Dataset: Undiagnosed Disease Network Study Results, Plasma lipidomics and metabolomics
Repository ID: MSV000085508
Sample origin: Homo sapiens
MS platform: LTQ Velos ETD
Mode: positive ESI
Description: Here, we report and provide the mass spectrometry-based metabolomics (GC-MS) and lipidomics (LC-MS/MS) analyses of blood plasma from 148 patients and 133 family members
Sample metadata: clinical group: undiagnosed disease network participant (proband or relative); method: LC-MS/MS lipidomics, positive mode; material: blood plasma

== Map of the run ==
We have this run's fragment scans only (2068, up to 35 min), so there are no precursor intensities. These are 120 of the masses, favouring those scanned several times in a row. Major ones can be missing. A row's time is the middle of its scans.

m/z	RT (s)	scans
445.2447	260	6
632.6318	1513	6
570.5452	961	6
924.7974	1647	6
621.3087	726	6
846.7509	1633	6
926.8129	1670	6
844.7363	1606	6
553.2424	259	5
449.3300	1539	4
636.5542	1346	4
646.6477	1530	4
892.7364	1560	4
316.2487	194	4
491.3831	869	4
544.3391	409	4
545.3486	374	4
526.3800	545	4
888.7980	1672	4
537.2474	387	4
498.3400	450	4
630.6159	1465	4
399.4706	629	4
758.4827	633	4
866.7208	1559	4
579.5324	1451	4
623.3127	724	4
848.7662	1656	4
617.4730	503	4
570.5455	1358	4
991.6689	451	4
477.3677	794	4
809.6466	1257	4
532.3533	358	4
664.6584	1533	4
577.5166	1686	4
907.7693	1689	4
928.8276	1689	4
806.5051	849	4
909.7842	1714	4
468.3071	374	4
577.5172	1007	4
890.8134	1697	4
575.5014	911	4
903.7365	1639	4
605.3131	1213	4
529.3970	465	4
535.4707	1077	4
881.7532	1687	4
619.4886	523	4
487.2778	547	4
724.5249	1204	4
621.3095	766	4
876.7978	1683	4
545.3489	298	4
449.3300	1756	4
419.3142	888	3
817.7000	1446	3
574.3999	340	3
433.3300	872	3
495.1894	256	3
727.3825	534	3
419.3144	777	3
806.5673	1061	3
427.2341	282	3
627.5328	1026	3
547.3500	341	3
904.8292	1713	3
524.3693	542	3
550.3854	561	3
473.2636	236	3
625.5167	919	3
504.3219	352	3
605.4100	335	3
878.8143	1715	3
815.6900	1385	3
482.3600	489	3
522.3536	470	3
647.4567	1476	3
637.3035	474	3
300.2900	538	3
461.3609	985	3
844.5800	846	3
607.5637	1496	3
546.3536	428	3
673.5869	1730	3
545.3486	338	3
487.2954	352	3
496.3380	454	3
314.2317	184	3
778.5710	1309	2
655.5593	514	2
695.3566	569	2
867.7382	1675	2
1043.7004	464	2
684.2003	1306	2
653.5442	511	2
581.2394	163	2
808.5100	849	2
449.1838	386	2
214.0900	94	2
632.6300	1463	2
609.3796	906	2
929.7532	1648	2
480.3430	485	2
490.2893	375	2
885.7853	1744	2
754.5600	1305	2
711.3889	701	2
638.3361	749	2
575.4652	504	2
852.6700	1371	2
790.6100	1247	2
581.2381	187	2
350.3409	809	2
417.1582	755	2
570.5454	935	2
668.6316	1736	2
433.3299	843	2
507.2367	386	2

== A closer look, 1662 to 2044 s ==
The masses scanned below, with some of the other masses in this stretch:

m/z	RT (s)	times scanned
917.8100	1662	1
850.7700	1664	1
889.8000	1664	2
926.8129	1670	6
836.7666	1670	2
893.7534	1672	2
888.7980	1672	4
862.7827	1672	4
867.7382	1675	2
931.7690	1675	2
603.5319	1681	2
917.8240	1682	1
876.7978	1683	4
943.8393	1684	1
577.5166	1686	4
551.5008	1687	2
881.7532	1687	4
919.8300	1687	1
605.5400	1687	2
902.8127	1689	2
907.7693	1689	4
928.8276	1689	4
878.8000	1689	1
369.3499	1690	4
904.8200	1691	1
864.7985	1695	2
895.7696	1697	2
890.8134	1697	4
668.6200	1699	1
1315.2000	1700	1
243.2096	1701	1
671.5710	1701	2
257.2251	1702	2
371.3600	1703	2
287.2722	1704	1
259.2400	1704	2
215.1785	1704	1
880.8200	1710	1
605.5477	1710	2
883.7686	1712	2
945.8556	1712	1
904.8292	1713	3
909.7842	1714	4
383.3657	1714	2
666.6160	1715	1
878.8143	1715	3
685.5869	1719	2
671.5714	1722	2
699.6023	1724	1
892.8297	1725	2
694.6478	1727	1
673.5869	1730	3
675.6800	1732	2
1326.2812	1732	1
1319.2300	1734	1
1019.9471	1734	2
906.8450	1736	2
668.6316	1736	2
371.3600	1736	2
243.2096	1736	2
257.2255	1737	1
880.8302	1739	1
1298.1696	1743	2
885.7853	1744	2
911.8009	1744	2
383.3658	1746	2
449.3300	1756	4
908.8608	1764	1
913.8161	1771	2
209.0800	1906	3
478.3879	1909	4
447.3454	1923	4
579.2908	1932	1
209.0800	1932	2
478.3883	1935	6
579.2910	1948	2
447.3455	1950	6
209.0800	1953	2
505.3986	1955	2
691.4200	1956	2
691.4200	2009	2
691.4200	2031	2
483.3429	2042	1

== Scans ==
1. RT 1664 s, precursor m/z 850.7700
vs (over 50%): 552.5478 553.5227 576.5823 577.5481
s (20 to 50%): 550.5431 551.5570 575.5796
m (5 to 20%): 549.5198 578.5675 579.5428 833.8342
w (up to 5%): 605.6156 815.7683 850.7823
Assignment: Tentative composition C53H102NO6+. The selected precursor is its M+2 isotope peak.

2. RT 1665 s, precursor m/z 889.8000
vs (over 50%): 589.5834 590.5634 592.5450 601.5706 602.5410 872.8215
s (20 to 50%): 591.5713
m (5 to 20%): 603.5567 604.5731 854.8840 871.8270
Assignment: Tentative composition C56H106NO6+. The selected precursor is its M+1 isotope peak.

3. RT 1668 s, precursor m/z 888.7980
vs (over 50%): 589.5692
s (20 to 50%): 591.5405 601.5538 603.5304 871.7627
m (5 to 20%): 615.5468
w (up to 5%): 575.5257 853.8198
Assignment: Ion formula C56H106NO6+; adduct and structure open.

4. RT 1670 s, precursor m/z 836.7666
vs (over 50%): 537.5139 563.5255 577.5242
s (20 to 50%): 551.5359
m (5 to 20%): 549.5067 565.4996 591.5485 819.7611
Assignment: Ion formula C52H102NO6+; adduct and structure open. This scan alone may not settle the call.

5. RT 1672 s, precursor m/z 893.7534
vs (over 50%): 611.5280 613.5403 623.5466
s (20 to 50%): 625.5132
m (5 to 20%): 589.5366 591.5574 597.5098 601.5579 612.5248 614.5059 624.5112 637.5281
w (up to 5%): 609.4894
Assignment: Ion formula C56H102NaO6+; adduct and structure open. This scan alone may not settle the call.

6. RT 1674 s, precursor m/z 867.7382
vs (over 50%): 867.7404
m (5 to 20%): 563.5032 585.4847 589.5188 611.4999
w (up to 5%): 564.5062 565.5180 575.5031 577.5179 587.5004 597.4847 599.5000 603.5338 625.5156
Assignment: Ion C54H100NaO6+, likely [M+Na]+ of C54H100O6; structure open. (p = 0.95).
Peak assignments: m/z 563.5032 C36H67O4+; m/z 565.5180 C36H69O4+; m/z 575.5031 C37H67O4+; m/z 577.5179 C37H69O4+; m/z 589.5188 C38H69O4+; m/z 597.4847 C37H66NaO4+; m/z 603.5338 C39H71O4+; m/z 611.4999 C38H68NaO4+; m/z 625.5156 C39H70NaO4+; m/z 867.7404 precursor

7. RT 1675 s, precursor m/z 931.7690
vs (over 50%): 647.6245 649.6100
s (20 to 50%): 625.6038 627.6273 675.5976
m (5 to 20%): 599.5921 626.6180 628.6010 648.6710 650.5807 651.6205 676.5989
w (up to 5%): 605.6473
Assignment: Ion C59H104NaO6+, likely [M+Na]+ of C59H104O6; structure open. This scan alone may not settle the call. (p = 0.90).
Peak assignments: m/z 627.6273 C40H83O4+

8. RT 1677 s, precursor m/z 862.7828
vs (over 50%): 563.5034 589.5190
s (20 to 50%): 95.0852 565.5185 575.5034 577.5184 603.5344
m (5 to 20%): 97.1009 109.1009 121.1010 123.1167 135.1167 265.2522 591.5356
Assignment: Comes out with scan 6, and the two masses fit one molecule, C54H100O6, as [M+Na]+ there and [M+NH4]+ here. triacylglycerol; TG 51:2; C54H100O6; [M+NH4]+.
Peak assignments: m/z 95.0852 C7H11+; m/z 97.1009 C7H13+; m/z 109.1009 C8H13+; m/z 121.1010 C9H13+; m/z 123.1167 C9H15+; m/z 135.1167 C10H15+; m/z 265.2522 C18H33O+; m/z 563.5034 C36H67O4+; m/z 565.5185 C36H69O4+; m/z 575.5034 C37H67O4+; m/z 577.5184 C37H69O4+; m/z 589.5190 C38H69O4+; m/z 591.5356 C38H71O4+; m/z 603.5344 C39H71O4+

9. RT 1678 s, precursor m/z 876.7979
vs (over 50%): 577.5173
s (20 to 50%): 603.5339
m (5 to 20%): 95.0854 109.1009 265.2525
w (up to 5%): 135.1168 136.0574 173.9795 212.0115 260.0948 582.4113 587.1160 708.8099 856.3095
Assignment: triacylglycerol; TG 52:2; C55H102O6; [M+NH4]+.
Peak assignments: m/z 95.0854 C7H11+; m/z 109.1009 C8H13+; m/z 135.1168 C10H15+; m/z 265.2525 C18H33O+; m/z 577.5173 C37H69O4+; m/z 603.5339 C39H71O4+

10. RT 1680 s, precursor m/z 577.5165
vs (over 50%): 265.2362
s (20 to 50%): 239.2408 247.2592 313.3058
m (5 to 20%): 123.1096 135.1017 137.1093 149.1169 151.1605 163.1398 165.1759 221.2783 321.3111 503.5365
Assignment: Ion formula C37H69O4+; adduct and structure open. This scan alone may not settle the call.

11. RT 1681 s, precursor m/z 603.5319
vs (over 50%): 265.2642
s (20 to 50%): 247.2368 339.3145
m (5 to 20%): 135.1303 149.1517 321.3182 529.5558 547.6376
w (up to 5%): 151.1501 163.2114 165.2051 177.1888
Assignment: Tentative composition C39H71O4+.

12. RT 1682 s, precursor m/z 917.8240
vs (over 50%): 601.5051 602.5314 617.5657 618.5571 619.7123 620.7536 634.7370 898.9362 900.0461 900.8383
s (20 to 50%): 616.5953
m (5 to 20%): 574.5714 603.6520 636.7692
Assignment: Tentative composition C57H109N2O6+. This scan alone may not settle the call.

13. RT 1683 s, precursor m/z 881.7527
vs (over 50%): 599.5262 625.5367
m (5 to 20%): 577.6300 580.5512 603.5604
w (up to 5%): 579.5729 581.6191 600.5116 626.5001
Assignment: Elutes with scan 9, and together they fit one molecule, C55H102O6, as [M+NH4]+ there and [M+Na]+ here. So this ion is probably C55H102NaO6+.

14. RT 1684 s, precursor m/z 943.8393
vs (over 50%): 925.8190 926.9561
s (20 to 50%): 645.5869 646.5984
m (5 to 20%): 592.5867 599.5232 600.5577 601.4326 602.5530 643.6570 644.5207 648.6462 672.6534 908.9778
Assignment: Tentative composition C59H111N2O6+. Another ion of the same compound would help confirm this.

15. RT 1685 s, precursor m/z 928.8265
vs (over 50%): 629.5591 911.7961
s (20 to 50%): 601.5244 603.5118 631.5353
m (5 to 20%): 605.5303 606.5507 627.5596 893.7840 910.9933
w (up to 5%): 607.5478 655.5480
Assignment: Tentative composition C59H110NO6+. This scan alone may not settle the call.

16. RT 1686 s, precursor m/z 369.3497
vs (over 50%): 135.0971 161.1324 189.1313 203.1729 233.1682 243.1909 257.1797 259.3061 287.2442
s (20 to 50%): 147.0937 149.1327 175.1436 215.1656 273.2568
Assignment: Tentative composition C27H45+. This scan alone may not settle the call. Some main peaks are unassigned, so the spectrum may be mixed.

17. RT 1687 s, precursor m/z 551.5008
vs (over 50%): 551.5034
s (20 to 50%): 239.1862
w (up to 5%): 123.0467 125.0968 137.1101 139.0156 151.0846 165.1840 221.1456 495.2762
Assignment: Ion formula C35H67O4+; adduct and structure open. This scan alone may not settle the call.

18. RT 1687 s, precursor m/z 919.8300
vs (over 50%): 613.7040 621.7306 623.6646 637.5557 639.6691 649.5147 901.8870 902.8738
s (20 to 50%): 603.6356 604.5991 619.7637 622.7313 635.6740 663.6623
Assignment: Tentative composition C57H109N2O6+. The selected precursor is its M+2 isotope peak.

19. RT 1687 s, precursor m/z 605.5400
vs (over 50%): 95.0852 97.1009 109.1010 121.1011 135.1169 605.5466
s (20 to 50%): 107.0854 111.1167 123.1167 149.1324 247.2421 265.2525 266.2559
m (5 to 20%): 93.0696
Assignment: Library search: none. Formula: undetermined. Fragments with one fitting formula: 149.1324 C11H17+, 135.1169 C10H15+, 123.1167 C9H15+, 121.1011 C9H13+, 111.1167 C8H15+, 109.1010 C8H13+, 107.0854 C8H11+, 97.1009 C7H13+, 95.0852 C7H11+, 93.0696 C7H9+.

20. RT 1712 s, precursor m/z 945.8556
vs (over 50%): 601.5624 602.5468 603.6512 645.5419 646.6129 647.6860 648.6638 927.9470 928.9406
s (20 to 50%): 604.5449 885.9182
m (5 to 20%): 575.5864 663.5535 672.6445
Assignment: Ion formula C59H113N2O6+; adduct and structure open. Another ion of the same compound would help confirm this. (p = 0.98).
Peak assignments: m/z 575.5864 C38H75N2O+; m/z 603.6512 C41H83N2+; m/z 645.5419 C41H73O5+; m/z 646.6129 C42H80NO3+; m/z 648.6638 C43H86NO2+; m/z 663.5535 C41H75O6+

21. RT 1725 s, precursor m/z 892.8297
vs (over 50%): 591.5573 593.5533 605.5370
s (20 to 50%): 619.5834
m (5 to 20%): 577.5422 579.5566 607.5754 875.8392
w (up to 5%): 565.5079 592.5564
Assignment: Ion formula C56H110NO6+; adduct and structure open. (p = 1.00). Likely class: Glycerolipids.
Peak assignments: m/z 605.5370 C38H71NO4+•

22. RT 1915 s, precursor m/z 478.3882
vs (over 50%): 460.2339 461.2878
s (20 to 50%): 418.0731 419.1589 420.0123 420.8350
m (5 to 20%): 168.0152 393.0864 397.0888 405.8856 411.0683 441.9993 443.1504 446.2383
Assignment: Tentative composition C29H52NO4+. This scan alone may not settle the call. Some main peaks are unassigned, so the spectrum may be mixed.

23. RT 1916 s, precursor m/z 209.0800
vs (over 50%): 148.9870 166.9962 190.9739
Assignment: Ion formula C11H13O4+; adduct and structure open. This scan alone may not settle the call. Some main peaks are unassigned, so the spectrum may be mixed.

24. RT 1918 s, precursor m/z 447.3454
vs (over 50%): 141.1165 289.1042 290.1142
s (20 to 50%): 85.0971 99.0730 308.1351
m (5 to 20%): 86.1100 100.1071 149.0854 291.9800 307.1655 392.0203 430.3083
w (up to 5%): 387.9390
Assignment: Tentative composition C28H47O4+. Some main peaks are unassigned, so the spectrum may be mixed.

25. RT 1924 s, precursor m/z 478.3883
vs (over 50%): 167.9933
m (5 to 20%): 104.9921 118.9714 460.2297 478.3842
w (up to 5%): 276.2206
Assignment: Tentative composition C29H52NO4+. This scan alone may not settle the call.

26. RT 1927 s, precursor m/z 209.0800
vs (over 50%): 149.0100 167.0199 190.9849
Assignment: Ion formula C11H13O4+; adduct and structure open. This scan alone may not settle the call. Some main peaks are unassigned, so the spectrum may be mixed.

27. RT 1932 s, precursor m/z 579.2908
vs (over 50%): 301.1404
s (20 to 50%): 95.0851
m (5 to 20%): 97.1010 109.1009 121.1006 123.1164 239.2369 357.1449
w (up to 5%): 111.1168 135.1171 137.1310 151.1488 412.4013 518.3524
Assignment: Tentative composition C32H44NaO8+. (p = 0.59).
Peak assignments: m/z 95.0851 C7H11+; m/z 97.1010 C7H13+; m/z 109.1009 C8H13+; m/z 111.1168 C8H15+; m/z 121.1006 C9H13+; m/z 123.1164 C9H15+; m/z 135.1171 C10H15+; m/z 239.2369 C16H31O+; m/z 301.1404 C16H22NaO4+; m/z 357.1449 C22H22NaO3+

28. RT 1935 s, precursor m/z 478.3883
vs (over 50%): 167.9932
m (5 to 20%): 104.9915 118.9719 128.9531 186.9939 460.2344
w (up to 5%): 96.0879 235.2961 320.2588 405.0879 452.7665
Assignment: Tentative composition C29H52NO4+. This scan alone may not settle the call.

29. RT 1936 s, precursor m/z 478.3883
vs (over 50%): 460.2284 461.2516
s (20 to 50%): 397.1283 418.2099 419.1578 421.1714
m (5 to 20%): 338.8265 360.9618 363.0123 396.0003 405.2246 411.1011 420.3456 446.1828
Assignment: Tentative composition C29H52NO4+. This scan alone may not settle the call. Some main peaks are unassigned, so the spectrum may be mixed.

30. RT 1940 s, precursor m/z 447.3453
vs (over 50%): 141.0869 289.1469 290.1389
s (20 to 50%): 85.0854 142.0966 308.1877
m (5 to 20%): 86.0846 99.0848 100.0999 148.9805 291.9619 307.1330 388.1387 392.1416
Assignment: Tentative composition C28H47O4+. Some main peaks are unassigned, so the spectrum may be mixed.

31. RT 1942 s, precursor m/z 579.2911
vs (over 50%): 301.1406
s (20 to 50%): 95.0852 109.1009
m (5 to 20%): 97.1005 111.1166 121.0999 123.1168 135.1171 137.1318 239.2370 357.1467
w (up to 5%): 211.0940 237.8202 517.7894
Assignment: Tentative composition C32H44NaO8+. (p = 0.59).
Peak assignments: m/z 95.0852 C7H11+; m/z 97.1005 C7H13+; m/z 109.1009 C8H13+; m/z 111.1166 C8H15+; m/z 121.0999 C9H13+; m/z 123.1168 C9H15+; m/z 135.1171 C10H15+; m/z 137.1318 C10H17+; m/z 211.0940 C9H16NaO4+; m/z 239.2370 C16H31O+; m/z 301.1406 C16H22NaO4+; m/z 357.1467 C22H22NaO3+

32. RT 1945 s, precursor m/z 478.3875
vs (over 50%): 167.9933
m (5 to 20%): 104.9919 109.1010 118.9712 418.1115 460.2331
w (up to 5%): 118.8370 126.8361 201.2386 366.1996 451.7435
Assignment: Tentative composition C29H52NO4+. This scan alone may not settle the call.

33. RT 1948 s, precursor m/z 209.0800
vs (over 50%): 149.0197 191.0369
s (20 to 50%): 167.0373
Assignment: Ion formula C11H13O4+; adduct and structure open. This scan alone may not settle the call. Some main peaks are unassigned, so the spectrum may be mixed.

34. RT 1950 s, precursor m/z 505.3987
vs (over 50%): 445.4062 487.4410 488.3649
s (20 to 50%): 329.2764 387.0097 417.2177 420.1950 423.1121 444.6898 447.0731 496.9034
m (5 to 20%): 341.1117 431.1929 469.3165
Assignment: Tentative composition C30H53N2O4+. This scan alone may not settle the call.

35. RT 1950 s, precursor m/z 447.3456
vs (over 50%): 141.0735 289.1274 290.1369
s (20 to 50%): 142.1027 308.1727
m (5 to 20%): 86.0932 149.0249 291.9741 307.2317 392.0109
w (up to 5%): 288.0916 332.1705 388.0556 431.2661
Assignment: Tentative composition C28H47O4+. This scan alone may not settle the call. Some main peaks are unassigned, so the spectrum may be mixed.

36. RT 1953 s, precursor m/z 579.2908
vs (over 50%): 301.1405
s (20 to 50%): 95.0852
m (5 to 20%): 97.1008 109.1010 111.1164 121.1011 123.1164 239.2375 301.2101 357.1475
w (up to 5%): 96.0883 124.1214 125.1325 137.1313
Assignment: Tentative composition C32H44NaO8+. (p = 0.59).
Peak assignments: m/z 95.0852 C7H11+; m/z 97.1008 C7H13+; m/z 109.1010 C8H13+; m/z 111.1164 C8H15+; m/z 121.1011 C9H13+; m/z 123.1164 C9H15+; m/z 125.1325 C9H17+; m/z 137.1313 C10H17+; m/z 301.1405 C16H22NaO4+

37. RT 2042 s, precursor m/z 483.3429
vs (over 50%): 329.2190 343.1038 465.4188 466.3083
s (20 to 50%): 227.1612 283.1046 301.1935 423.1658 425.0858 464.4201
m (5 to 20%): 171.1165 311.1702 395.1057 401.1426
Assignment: Tentative composition C29H48NaO4+. Another ion of the same compound would help confirm this.

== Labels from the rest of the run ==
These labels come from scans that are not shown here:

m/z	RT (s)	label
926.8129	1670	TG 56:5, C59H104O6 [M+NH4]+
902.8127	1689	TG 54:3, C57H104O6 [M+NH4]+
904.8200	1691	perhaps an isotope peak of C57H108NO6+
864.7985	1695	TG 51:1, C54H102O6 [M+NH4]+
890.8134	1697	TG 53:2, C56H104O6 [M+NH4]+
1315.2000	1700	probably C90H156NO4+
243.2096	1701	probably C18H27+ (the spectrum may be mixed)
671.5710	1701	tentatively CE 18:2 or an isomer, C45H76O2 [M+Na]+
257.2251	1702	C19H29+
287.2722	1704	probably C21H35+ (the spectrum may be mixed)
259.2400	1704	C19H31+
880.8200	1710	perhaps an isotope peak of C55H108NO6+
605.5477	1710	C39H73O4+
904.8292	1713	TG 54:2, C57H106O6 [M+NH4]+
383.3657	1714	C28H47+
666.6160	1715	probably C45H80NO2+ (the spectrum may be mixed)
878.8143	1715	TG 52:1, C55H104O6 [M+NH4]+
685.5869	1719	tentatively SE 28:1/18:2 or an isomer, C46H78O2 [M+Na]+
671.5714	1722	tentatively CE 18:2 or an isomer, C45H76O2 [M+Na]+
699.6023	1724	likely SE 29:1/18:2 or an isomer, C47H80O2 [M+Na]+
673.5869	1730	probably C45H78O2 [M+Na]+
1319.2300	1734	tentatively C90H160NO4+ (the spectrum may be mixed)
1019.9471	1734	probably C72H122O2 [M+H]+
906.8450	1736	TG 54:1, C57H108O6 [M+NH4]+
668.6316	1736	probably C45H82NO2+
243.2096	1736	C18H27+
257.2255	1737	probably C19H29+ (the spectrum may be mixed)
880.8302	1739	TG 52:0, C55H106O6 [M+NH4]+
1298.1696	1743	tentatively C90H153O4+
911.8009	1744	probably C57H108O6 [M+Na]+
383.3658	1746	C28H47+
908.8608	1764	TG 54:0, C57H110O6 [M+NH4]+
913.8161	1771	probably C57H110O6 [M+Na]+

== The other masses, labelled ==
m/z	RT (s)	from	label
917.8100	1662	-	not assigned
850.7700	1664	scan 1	perhaps an isotope peak of C53H102NO6+
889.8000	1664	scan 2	perhaps an isotope peak of C56H106NO6+
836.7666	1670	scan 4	probably C52H102NO6+
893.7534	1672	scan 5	probably C56H102NaO6+
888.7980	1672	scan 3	probably C56H106NO6+
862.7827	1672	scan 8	TG 51:2, C54H100O6 [M+NH4]+
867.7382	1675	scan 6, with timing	probably [M+Na]+ of the molecule that gives 862.7827 (TG 51:2)
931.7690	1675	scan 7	probably C59H104O6 [M+Na]+
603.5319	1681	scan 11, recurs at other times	tentatively C39H71O4+ (perhaps background, or a peak's tail)
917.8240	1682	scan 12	tentatively C57H109N2O6+
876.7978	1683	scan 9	TG 52:2, C55H102O6 [M+NH4]+
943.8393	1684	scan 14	tentatively C59H111N2O6+
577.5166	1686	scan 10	probably C37H69O4+
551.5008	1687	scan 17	probably C35H67O4+
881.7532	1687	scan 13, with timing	probably [M+Na]+ of the molecule that gives 876.7978 (TG 52:2)
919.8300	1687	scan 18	perhaps an isotope peak of C57H109N2O6+
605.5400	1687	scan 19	not assigned
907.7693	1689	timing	probably [M+Na]+ of the molecule that gives 902.8127 (TG 54:3)
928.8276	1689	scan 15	tentatively C59H110NO6+
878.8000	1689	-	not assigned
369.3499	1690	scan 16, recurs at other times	tentatively C27H45+ (the spectrum may be mixed) (perhaps background, or a peak's tail)
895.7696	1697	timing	probably [M+Na]+ of the molecule that gives 890.8134 (TG 53:2)
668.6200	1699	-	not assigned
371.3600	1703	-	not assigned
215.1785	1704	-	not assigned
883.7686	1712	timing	probably [M+Na]+ of the molecule that gives 878.8143 (TG 52:1)
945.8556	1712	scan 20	probably C59H113N2O6+
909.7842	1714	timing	probably [M+Na]+ of the molecule that gives 904.8292 (TG 54:2)
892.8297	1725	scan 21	C56H110NO6+
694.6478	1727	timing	probably [M+NH4]+ of the molecule that gives 699.6023 (likely SE 29:1/18:2 or an isomer)
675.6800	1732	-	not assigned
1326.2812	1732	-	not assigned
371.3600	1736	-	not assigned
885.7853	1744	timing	probably [M+Na]+ of the molecule that gives 880.8302 (TG 52:0)
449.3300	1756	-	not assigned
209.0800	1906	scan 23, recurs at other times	probably C11H13O4+ (the spectrum may be mixed) (perhaps background, or a peak's tail)
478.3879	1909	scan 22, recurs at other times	tentatively C29H52NO4+ (the spectrum may be mixed) (perhaps background, or a peak's tail)
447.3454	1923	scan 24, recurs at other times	tentatively C28H47O4+ (the spectrum may be mixed) (perhaps background, or a peak's tail)
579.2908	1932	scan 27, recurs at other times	tentatively C32H44NaO8+ (perhaps background, or a peak's tail)
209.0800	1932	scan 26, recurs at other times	probably C11H13O4+ (the spectrum may be mixed) (perhaps background, or a peak's tail)
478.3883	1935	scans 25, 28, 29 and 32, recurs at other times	tentatively C29H52NO4+ (perhaps background, or a peak's tail)
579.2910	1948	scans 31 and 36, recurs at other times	tentatively C32H44NaO8+ (perhaps background, or a peak's tail)
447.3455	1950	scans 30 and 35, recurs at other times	tentatively C28H47O4+ (the spectrum may be mixed) (perhaps background, or a peak's tail)
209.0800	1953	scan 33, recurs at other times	probably C11H13O4+ (the spectrum may be mixed) (perhaps background, or a peak's tail)
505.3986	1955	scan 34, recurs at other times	tentatively C30H53N2O4+ (perhaps background, or a peak's tail)
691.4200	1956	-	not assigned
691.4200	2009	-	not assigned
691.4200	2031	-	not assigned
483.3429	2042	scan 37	tentatively C29H48NaO4+

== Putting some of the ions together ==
- At 1672 s, 2 masses probably come from one molecule, TG 51:2 (C54H100O6): 862.7827 [M+NH4]+ and 867.7382 [M+Na]+.
- At 1683 s, 2 masses probably come from one molecule, TG 52:2 (C55H102O6): 876.7978 [M+NH4]+ and 881.7532 [M+Na]+.
- At 1689 s, 2 masses probably come from one molecule, TG 54:3 (C57H104O6): 902.8127 [M+NH4]+ and 907.7693 [M+Na]+.
- At 1697 s, 2 masses probably come from one molecule, TG 53:2 (C56H104O6): 890.8134 [M+NH4]+ and 895.7696 [M+Na]+.
- At 1713 s, 2 masses probably come from one molecule, TG 54:2 (C57H106O6): 904.8292 [M+NH4]+ and 909.7842 [M+Na]+.
- At 1715 s, 2 masses probably come from one molecule, TG 52:1 (C55H104O6): 878.8143 [M+NH4]+ and 883.7686 [M+Na]+.
- At 1724 s, 2 masses probably come from one molecule, likely SE 29:1/18:2 or an isomer (C47H80O2): 699.6023 [M+Na]+ and 694.6478 [M+NH4]+.
- At 1739 s, 2 masses probably come from one molecule, TG 52:0 (C55H106O6): 880.8302 [M+NH4]+ and 885.7853 [M+Na]+.